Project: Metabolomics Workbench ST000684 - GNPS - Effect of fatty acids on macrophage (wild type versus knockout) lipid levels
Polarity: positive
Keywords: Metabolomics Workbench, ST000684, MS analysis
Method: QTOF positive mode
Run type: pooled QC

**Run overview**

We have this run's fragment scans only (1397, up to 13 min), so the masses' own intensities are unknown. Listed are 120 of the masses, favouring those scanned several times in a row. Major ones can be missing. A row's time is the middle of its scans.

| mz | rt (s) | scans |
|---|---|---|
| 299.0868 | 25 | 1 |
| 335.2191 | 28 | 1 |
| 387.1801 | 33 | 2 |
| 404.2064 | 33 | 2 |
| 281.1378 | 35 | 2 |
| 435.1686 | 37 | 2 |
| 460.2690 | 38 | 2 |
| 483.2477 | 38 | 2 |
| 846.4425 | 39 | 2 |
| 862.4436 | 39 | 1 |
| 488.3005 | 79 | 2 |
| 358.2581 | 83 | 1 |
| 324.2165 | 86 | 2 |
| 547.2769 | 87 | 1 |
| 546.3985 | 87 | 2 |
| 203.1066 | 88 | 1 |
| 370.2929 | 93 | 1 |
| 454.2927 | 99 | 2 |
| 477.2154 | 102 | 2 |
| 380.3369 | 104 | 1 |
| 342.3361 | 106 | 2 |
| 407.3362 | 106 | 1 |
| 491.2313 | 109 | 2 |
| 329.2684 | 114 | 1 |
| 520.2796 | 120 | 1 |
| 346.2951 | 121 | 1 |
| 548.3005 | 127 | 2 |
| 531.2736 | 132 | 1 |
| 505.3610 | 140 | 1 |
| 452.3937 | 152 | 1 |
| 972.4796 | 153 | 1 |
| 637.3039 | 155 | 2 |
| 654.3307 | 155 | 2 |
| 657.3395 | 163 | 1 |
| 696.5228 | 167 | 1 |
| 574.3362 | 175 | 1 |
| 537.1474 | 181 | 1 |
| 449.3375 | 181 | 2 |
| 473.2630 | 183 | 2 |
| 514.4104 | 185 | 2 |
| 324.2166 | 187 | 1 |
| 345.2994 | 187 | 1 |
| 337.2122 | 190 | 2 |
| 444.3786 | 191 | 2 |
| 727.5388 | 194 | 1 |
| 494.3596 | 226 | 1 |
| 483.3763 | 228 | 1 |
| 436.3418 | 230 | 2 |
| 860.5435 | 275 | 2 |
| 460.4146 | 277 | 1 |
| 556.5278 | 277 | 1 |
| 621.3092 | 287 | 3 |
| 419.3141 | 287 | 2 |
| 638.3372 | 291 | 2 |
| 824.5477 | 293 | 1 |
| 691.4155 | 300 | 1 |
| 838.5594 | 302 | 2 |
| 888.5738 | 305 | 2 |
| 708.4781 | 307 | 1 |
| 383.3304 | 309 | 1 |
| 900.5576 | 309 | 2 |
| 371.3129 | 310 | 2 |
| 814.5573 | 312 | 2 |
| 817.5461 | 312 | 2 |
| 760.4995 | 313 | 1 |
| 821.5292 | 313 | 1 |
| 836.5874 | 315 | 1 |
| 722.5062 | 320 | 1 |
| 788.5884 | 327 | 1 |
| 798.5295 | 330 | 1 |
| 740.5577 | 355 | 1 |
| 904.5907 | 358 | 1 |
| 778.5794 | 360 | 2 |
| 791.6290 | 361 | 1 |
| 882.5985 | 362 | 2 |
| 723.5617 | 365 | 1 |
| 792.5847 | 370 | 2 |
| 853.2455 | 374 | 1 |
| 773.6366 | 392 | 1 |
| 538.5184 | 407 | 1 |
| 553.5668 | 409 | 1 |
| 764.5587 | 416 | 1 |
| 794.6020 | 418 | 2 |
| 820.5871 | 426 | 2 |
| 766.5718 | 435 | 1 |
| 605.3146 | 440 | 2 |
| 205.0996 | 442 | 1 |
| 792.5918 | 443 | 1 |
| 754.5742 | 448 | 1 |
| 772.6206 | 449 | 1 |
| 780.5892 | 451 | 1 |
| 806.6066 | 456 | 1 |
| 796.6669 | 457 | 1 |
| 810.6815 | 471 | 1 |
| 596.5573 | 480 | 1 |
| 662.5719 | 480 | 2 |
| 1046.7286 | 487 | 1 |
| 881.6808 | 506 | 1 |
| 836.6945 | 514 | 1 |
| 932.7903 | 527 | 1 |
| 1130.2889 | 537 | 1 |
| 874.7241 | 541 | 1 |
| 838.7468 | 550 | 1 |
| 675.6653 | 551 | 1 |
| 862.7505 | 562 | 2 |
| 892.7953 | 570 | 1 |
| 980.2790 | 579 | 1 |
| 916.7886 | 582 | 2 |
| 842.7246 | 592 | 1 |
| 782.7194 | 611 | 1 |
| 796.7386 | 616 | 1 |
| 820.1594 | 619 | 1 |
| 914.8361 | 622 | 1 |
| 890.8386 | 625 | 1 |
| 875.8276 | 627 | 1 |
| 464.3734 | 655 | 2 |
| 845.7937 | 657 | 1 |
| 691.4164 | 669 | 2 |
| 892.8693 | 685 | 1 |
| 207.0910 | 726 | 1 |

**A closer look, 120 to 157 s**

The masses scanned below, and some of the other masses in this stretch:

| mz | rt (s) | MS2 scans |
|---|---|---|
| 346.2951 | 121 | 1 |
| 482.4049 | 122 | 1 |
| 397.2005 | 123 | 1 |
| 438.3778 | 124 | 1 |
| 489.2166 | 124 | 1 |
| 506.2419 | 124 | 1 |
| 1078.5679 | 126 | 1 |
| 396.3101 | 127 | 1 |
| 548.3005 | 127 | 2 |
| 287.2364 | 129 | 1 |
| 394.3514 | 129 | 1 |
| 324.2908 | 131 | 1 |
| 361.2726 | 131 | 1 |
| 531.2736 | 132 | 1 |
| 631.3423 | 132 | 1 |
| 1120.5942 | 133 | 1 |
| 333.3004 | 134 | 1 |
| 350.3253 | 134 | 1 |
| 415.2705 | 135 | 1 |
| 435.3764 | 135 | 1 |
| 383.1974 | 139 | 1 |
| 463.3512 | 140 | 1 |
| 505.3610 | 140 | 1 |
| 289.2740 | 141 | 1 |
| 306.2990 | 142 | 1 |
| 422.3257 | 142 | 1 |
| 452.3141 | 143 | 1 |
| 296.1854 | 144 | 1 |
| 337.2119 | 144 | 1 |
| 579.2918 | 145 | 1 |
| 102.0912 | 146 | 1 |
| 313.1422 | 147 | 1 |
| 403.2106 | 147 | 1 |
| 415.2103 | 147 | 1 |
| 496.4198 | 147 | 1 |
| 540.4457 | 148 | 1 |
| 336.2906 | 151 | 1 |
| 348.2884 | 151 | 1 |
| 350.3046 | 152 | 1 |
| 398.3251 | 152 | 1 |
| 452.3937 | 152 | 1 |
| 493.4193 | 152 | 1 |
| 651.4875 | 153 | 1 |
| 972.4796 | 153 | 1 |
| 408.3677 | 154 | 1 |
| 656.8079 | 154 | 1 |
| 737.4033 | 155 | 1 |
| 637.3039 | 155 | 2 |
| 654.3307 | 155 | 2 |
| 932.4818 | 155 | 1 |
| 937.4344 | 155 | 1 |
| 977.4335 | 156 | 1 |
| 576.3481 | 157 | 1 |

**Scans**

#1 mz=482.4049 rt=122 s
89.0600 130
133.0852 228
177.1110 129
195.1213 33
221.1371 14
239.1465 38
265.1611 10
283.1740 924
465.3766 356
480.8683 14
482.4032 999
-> Ion C25H56NO7+, likely [M+NH4]+ of C25H52O7; structure open. Likely class: Organooxygen compounds.
Structure candidates for C25H52O7 [M+NH4]+, most likely first:
- CCCCCCCCCCCCCOCCOCCOCCOCCOCCOCCO (0.22)
- CCCCCCCCCCCC(C)OCCOCCOCCOCCOCCOCCO (in silico) (0.10)
- not listed (0.68)
Peak assignments:
- 283.1740 C12H27O7+
- 465.3766 C25H53O7+ (NH3 lost)
- 482.4032 precursor

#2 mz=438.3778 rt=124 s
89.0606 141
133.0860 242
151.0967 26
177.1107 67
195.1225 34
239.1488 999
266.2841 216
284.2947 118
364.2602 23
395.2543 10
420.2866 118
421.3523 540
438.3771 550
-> Ion C23H52NO6+, likely [M+NH4]+ of C23H48O6; structure open. Likely class: Organooxygen compounds.
Structure candidates for C23H48O6 [M+NH4]+, most likely first:
- 2-[2-[2-[2-(2-tridecoxyethoxy)ethoxy]ethoxy]ethoxy]ethanol, CCCCCCCCCCCCCOCCOCCOCCOCCOCCO (0.20)
- CCCCCCCCCCCC(C)OCCOCCOCCOCCOCCO (in silico) (0.08)
- CC(C)CC(C)CCCC(C)CCOCCOCCOCCOCCOCCO (0.03)
- not listed (0.69)
Peak assignments:
- 239.1488 C10H23O6+
- 421.3523 C23H49O6+ (NH3 lost)
- 438.3771 precursor

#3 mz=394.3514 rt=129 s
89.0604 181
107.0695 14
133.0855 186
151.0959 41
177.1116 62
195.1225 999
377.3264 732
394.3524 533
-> Ion C21H48NO5+, likely [M+NH4]+ of C21H44O5; structure open. Likely class: Organooxygen compounds.
Structure candidates for C21H44O5 [M+NH4]+, most likely first:
- 2-[2-[2-(2-tridecoxyethoxy)ethoxy]ethoxy]ethanol, CCCCCCCCCCCCCOCCOCCOCCOCCO (0.26)
- 2-[2-[2-[2-(11-methyldodecoxy)ethoxy]ethoxy]ethoxy]ethanol, CC(C)CCCCCCCCCCOCCOCCOCCOCCO (0.03)
- not listed (0.71)
Peak assignments:
- 151.0959 C6H15O4+
- 195.1225 C8H19O5+
- 377.3264 C21H45O5+ (NH3 lost)
- 394.3524 precursor

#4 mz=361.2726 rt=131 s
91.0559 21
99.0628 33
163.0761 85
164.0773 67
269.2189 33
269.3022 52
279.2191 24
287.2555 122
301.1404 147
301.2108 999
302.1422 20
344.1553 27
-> Ion formula probably C23H37O3+. This scan alone may not settle the call.

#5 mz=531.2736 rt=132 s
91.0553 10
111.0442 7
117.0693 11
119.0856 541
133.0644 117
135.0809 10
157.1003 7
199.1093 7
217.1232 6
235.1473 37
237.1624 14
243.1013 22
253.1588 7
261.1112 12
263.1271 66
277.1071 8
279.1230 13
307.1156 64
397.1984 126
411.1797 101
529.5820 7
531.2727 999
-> Ion formula probably C33H39O6+. This ion alone may not settle the call.
Peak assignments:
- 119.0856 C9H11+
- 133.0644 C9H9O+
- 235.1473 C18H19+
- 243.1013 C15H15O3+
- 263.1271 C15H19O4+
- 307.1156 C16H19O6+
- 397.1984 C24H29O5+
- 411.1797 C24H27O6+
- 531.2727 precursor

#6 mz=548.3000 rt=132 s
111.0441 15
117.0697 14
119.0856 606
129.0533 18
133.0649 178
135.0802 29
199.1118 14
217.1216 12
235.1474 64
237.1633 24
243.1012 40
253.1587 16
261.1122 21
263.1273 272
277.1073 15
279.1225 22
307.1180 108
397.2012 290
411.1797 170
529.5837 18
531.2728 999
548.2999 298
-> Ion C33H42NO6+, likely [M+NH4]+ of C33H38O6; structure open.
Peak assignments:
- 119.0856 C9H11+
- 133.0649 C9H9O+
- 235.1474 C18H19+
- 263.1273 C15H19O4+
- 307.1180 C16H19O6+
- 397.2012 C24H29O5+
- 411.1797 C24H27O6+
- 531.2728 C33H39O6+ (NH3 lost)
- 548.2999 precursor

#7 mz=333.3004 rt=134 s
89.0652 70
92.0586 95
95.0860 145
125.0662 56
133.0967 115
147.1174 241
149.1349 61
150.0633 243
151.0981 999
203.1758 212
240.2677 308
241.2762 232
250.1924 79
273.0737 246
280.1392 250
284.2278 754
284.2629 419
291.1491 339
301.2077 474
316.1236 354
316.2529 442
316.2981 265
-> The ion is C19H41O4+. This ion alone may not settle the call.

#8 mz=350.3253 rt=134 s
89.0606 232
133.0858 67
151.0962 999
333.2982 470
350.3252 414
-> [M+NH4]+ of C19H40O4; a weak lead is 2-[2-(2-tridecoxyethoxy)ethoxy]ethanol, CCCCCCCCCCCCCOCCOCCOCCO or something close to it. Likely class: Organooxygen compounds.
Peak assignments:
- 151.0962 C6H15O4+
- 333.2982 C19H41O4+ (NH3 lost)
- 350.3252 precursor

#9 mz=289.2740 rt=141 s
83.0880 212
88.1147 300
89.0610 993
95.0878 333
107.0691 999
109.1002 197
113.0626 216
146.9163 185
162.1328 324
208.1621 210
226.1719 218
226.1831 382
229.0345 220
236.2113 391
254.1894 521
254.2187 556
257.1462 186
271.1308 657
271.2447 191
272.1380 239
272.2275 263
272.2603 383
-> Ion formula probably C17H37O3+.

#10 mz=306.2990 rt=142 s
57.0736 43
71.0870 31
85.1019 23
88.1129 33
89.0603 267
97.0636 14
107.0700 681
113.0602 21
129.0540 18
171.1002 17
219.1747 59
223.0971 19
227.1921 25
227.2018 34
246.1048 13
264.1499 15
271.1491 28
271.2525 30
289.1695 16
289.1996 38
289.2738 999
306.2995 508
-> Ion C17H40NO3+, likely [M+NH4]+ of C17H36O3; structure open. Likely class: Organooxygen compounds.
Structure candidates for C17H36O3 [M+NH4]+, most likely first:
- 2-(2-tridecoxyethoxy)ethanol, CCCCCCCCCCCCCOCCOCCO (0.44)
- 2-[2-(11-methyldodecoxy)ethoxy]ethanol, CC(C)CCCCCCCCCCOCCOCCO (0.03)
- not listed (0.53)
Peak assignments:
- 107.0700 C4H11O3+
- 289.2738 C17H37O3+ (NH3 lost)
- 306.2995 precursor

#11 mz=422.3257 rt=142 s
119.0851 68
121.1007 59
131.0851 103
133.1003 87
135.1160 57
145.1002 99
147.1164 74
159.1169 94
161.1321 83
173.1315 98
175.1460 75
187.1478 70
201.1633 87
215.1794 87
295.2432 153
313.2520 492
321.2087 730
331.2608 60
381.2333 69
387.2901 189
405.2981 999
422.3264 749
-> Probably MG 22:5, C25H40O4, as [M+NH4]+.
Peak assignments:
- 119.0851 C9H11+
- 121.1007 C9H13+
- 131.0851 C10H11+
- 133.1003 C10H13+
- 135.1160 C10H15+
- 145.1002 C11H13+
- 147.1164 C11H15+
- 159.1169 C12H15+
- 161.1321 C12H17+
- 173.1315 C13H17+
- 187.1478 C14H19+
- 201.1633 C15H21+
- 215.1794 C16H23+
- 295.2432 C22H31+
- 313.2520 C22H33O+
- 331.2608 C22H35O2+ (C3H9NO2 lost)
- 387.2901 C25H39O3+ (H2O + NH3 lost)
- 405.2981 C25H41O4+ (NH3 lost)
- 422.3264 precursor

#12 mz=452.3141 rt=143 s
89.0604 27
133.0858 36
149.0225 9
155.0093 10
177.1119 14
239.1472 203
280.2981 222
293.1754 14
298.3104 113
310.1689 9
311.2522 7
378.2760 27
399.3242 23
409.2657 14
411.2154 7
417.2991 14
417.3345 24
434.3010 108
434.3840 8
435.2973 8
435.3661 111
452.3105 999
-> Lipid LPE O-17:1 (C22H46NO6P, [M+H]+); chains and positions are not fixed.
Peak assignments:
- 155.0093 C3H8O5P+
- 280.2981 C19H38N+
- 298.3104 C19H40NO+
- 378.2760 C19H41NO4P+ (C3H6O2 lost)
- 434.3010 C22H45NO5P+ (H2O lost)
- 452.3105 precursor

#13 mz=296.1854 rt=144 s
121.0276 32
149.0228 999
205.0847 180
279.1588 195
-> Likely Dibutyl phthalate, CCCCOC(=O)c1ccccc1C(=O)OCCCC or a close isomer (C16H22O4, [M+NH4]+). Likely class: Benzene and substituted derivatives.
Structure candidates for C16H22O4 [M+NH4]+, most likely first:
- Dibutyl phthalate, CCCCOC(=O)c1ccccc1C(=O)OCCCC (0.45)
- Diisobutyl phthalate, CC(C)COC(=O)c1ccccc1C(=O)OCC(C)C (0.03)
- not listed (0.52)
Peak assignments:
- 149.0228 C8H5O3+
- 279.1588 C16H23O4+ (NH3 lost)

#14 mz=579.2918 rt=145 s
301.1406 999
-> Ion formula probably C32H44NaO8+. This scan alone may not settle the call.
Peak assignments:
- 301.1406 C16H22NaO4+

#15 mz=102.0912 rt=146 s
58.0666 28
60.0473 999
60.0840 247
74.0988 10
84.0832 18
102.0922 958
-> Ion formula probably C5H12NO+.

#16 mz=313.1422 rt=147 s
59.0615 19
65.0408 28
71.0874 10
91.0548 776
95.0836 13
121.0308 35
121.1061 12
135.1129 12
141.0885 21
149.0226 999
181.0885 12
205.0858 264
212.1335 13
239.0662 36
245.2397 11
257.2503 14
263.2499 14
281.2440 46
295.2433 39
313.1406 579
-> Likely Benzyl butyl phthalate, CCCCOC(=O)c1ccccc1C(=O)OCc1ccccc1 or a close isomer (C19H20O4, [M+H]+). Likely class: Benzene and substituted derivatives.
Structure candidates for C19H20O4 [M+H]+, most likely first:
- Benzyl butyl phthalate, CCCCOC(=O)c1ccccc1C(=O)OCc1ccccc1 (0.45)
- not listed (0.55)
Peak assignments:
- 91.0548 C7H7+
- 149.0226 C8H5O3+
- 205.0858 C12H13O3+
- 313.1406 precursor

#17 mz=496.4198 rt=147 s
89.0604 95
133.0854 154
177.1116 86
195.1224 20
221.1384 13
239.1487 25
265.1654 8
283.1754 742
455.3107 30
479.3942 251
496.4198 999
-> Ion C26H58NO7+, likely [M+NH4]+ of C26H54O7; structure open. Likely class: Organooxygen compounds.
Peak assignments:
- 283.1754 C12H27O7+
- 479.3942 C26H55O7+ (NH3 lost)
- 496.4198 precursor

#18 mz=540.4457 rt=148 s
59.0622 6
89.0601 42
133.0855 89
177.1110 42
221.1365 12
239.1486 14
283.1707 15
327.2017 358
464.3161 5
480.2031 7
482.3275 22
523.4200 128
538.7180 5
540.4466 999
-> Ion C28H62NO8+, likely [M+NH4]+ of C28H58O8; structure open.
Structure candidates for C28H58O8 [M+NH4]+, most likely first:
- CCCCCCCCCCCCCCOCCOCCOCCOCCOCCOCCOCCO (0.26)
- CCCCCCCCCCCCC(C)OCCOCCOCCOCCOCCOCCOCCO (in silico) (0.06)
- not listed (0.68)
Peak assignments:
- 327.2017 C14H31O8+
- 523.4200 C28H59O8+ (NH3 lost)
- 540.4466 precursor

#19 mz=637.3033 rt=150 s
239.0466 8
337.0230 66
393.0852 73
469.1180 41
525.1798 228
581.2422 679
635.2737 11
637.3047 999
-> Ion formula probably C33H51O8P2+. This ion alone may not settle the call.
Peak assignments:
- 393.0852 C15H23O8P2+
- 469.1180 C21H27O8P2+
- 525.1798 C25H35O8P2+
- 581.2422 C29H43O8P2+ (C4H8 lost)
- 637.3047 precursor

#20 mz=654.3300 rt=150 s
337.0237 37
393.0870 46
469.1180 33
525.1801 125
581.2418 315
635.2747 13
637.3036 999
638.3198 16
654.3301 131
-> [M+NH4]+ of C33H50O8P2; best candidate, uncertain: CC(C)(C)c1ccc(OP2(=O)OCC3(CO2)COP(=O)(Oc2ccc(C(C)(C)C)cc2C(C)(C)C)OC3)c(C(C)(C)C)c1.
Structure candidates for C33H50O8P2 [M+NH4]+, most likely first:
- CC(C)(C)c1ccc(OP2(=O)OCC3(CO2)COP(=O)(Oc2ccc(C(C)(C)C)cc2C(C)(C)C)OC3)c(C(C)(C)C)c1 (0.63)
- not listed (0.37)
Peak assignments:
- 393.0870 C15H23O8P2+
- 525.1801 C25H35O8P2+
- 581.2418 C29H43O8P2+ (C4H11N lost)
- 637.3036 C33H51O8P2+ (NH3 lost)
- 654.3301 precursor

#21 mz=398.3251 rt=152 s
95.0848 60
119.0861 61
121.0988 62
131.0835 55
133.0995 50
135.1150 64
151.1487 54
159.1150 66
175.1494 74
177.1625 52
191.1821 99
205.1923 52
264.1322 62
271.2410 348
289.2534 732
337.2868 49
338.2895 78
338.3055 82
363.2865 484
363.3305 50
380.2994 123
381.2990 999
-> The ion is C23H44NO4+. Likely class: Glycerolipids.
Peak assignments:
- 95.0848 C7H11+
- 119.0861 C9H11+
- 151.1487 C11H19+
- 177.1625 C13H21+
- 271.2410 C20H31+
- 289.2534 C20H33O+
- 338.3055 C21H40NO2+ (C2H4O2 lost)
- 363.2865 C23H39O3+ (H2O + NH3 lost)
- 381.2990 C23H41O4+ (NH3 lost)

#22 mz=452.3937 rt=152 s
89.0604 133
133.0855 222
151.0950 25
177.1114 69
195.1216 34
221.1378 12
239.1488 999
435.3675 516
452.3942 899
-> Ion C24H54NO6+, likely [M+NH4]+ of C24H50O6; structure open. Likely class: Organooxygen compounds.
Structure candidates for C24H50O6 [M+NH4]+, most likely first:
- CCCCCCCCCCCCCCOCCOCCOCCOCCOCCO (0.43)
- CCCCCCCCCCCCC(C)OCCOCCOCCOCCOCCO (in silico) (0.05)
- not listed (0.52)
Peak assignments:
- 239.1488 C10H23O6+
- 435.3675 C24H51O6+ (NH3 lost)
- 452.3942 precursor

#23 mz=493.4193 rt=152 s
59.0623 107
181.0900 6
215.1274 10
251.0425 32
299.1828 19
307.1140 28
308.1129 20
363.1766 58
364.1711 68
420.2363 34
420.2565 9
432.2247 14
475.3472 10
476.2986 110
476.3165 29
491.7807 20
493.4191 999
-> The ion is C26H57N2O6+. This ion alone may not settle the call.

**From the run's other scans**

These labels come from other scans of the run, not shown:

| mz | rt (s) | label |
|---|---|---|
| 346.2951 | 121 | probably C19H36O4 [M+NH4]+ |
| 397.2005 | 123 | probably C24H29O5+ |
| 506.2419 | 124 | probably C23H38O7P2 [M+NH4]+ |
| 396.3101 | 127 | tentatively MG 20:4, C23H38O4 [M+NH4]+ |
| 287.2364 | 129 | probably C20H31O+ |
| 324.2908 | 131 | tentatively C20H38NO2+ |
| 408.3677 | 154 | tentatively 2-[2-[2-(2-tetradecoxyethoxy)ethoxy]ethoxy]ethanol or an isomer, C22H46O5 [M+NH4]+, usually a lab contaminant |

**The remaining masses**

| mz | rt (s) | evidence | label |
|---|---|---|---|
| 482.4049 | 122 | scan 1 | probably C25H52O7 [M+NH4]+, in a PEG-type series, so probably a contaminant |
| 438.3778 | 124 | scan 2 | probably C23H48O6 [M+NH4]+, in a PEG-type series, so probably a contaminant |
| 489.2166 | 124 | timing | probably [M+H]+ of the molecule that gives 506.2419 (C23H38O7P2) |
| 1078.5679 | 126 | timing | probably [2M+NH4]+ of the molecule that gives 548.3005 (C33H38O6) |
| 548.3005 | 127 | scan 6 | probably C33H38O6 [M+NH4]+ |
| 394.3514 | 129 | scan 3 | probably C21H44O5 [M+NH4]+, in a PEG-type series, so probably a contaminant |
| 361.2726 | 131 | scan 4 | tentatively C23H37O3+ |
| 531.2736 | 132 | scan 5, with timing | probably [M+H]+ of the molecule that gives 548.3005 (C33H38O6) |
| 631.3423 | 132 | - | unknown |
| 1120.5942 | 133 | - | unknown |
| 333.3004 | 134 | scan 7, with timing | probably [M+H]+ of the molecule that gives 350.3253 (tentatively 2-[2-(2-tridecoxyethoxy)ethoxy]ethanol or an isomer), usually a lab contaminant |
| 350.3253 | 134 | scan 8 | tentatively 2-[2-(2-tridecoxyethoxy)ethoxy]ethanol or an isomer, C19H40O4 [M+NH4]+, usually a lab contaminant |
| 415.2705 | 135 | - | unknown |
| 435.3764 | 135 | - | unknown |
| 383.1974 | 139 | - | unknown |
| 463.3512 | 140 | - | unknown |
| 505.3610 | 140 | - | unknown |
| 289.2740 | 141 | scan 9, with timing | probably [M+H]+ of the molecule that gives 306.2990 (C17H36O3), in a PEG-type series, so probably a contaminant |
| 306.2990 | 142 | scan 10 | probably C17H36O3 [M+NH4]+, in a PEG-type series, so probably a contaminant |
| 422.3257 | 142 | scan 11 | likely MG 22:5, C25H40O4 [M+NH4]+ |
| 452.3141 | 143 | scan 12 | LPE O-17:1, C22H46NO6P [M+H]+ |
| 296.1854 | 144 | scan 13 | likely Dibutyl phthalate or an isomer, C16H22O4 [M+NH4]+, usually a lab contaminant |
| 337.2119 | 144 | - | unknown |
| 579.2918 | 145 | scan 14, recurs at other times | tentatively C32H44NaO8+ (perhaps background, or a peak's tail) |
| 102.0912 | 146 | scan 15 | tentatively C5H12NO+ |
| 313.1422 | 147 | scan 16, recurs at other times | likely Benzyl butyl phthalate or an isomer, C19H20O4 [M+H]+, usually a lab contaminant (perhaps background, or a peak's tail) |
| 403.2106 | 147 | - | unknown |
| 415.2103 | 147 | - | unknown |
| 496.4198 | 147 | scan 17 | probably C26H54O7 [M+NH4]+, in a PEG-type series, so probably a contaminant |
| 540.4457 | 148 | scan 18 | probably C28H58O8 [M+NH4]+, in a PEG-type series, so probably a contaminant |
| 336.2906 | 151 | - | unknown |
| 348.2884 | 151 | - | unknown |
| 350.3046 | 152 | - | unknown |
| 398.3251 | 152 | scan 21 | C23H44NO4+ |
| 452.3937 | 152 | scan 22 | probably C24H50O6 [M+NH4]+, in a PEG-type series, so probably a contaminant |
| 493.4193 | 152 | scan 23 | probably C26H57N2O6+ |
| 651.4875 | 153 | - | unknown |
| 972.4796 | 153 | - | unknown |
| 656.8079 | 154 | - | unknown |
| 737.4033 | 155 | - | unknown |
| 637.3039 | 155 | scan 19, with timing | probably [M+H]+ of the molecule that gives 654.3307 (C33H50O8P2), usually a lab contaminant |
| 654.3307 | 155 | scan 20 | tentatively CC(C)(C)c1ccc(OP2(=O)OCC3(CO2)COP(=O)(Oc2ccc(C(C)(C)C)cc2C(C)(C)C)OC3)c(C(C)(C)C)c1, C33H50O8P2 [M+NH4]+, usually a lab contaminant |
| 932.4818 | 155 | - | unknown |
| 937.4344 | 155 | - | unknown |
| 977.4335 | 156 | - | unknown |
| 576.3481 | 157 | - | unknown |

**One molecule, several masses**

- At 124 s, 2 masses probably come from one molecule, C23H38O7P2: 506.2419 [M+NH4]+ and 489.2166 [M+H]+.
- At 127 s, 3 masses probably come from one molecule, C33H38O6: 548.3005 [M+NH4]+, 531.2736 [M+H]+ and 1078.5679 [2M+NH4]+.
- At 134 s, 2 masses probably come from one molecule, tentatively 2-[2-(2-tridecoxyethoxy)ethoxy]ethanol or an isomer (C19H40O4), usually a lab contaminant: 350.3253 [M+NH4]+ and 333.3004 [M+H]+.
- At 142 s, 2 masses probably come from one molecule, C17H36O3, in a PEG-type series, so probably a contaminant: 306.2990 [M+NH4]+ and 289.2740 [M+H]+.
- At 155 s, 2 masses probably come from one molecule, tentatively CC(C)(C)c1ccc(OP2(=O)OCC3(CO2)COP(=O)(Oc2ccc(C(C)(C)C)cc2C(C)(C)C)OC3)c(C(C)(C)C)c1 (C33H50O8P2), usually a lab contaminant: 654.3307 [M+NH4]+ and 637.3039 [M+H]+.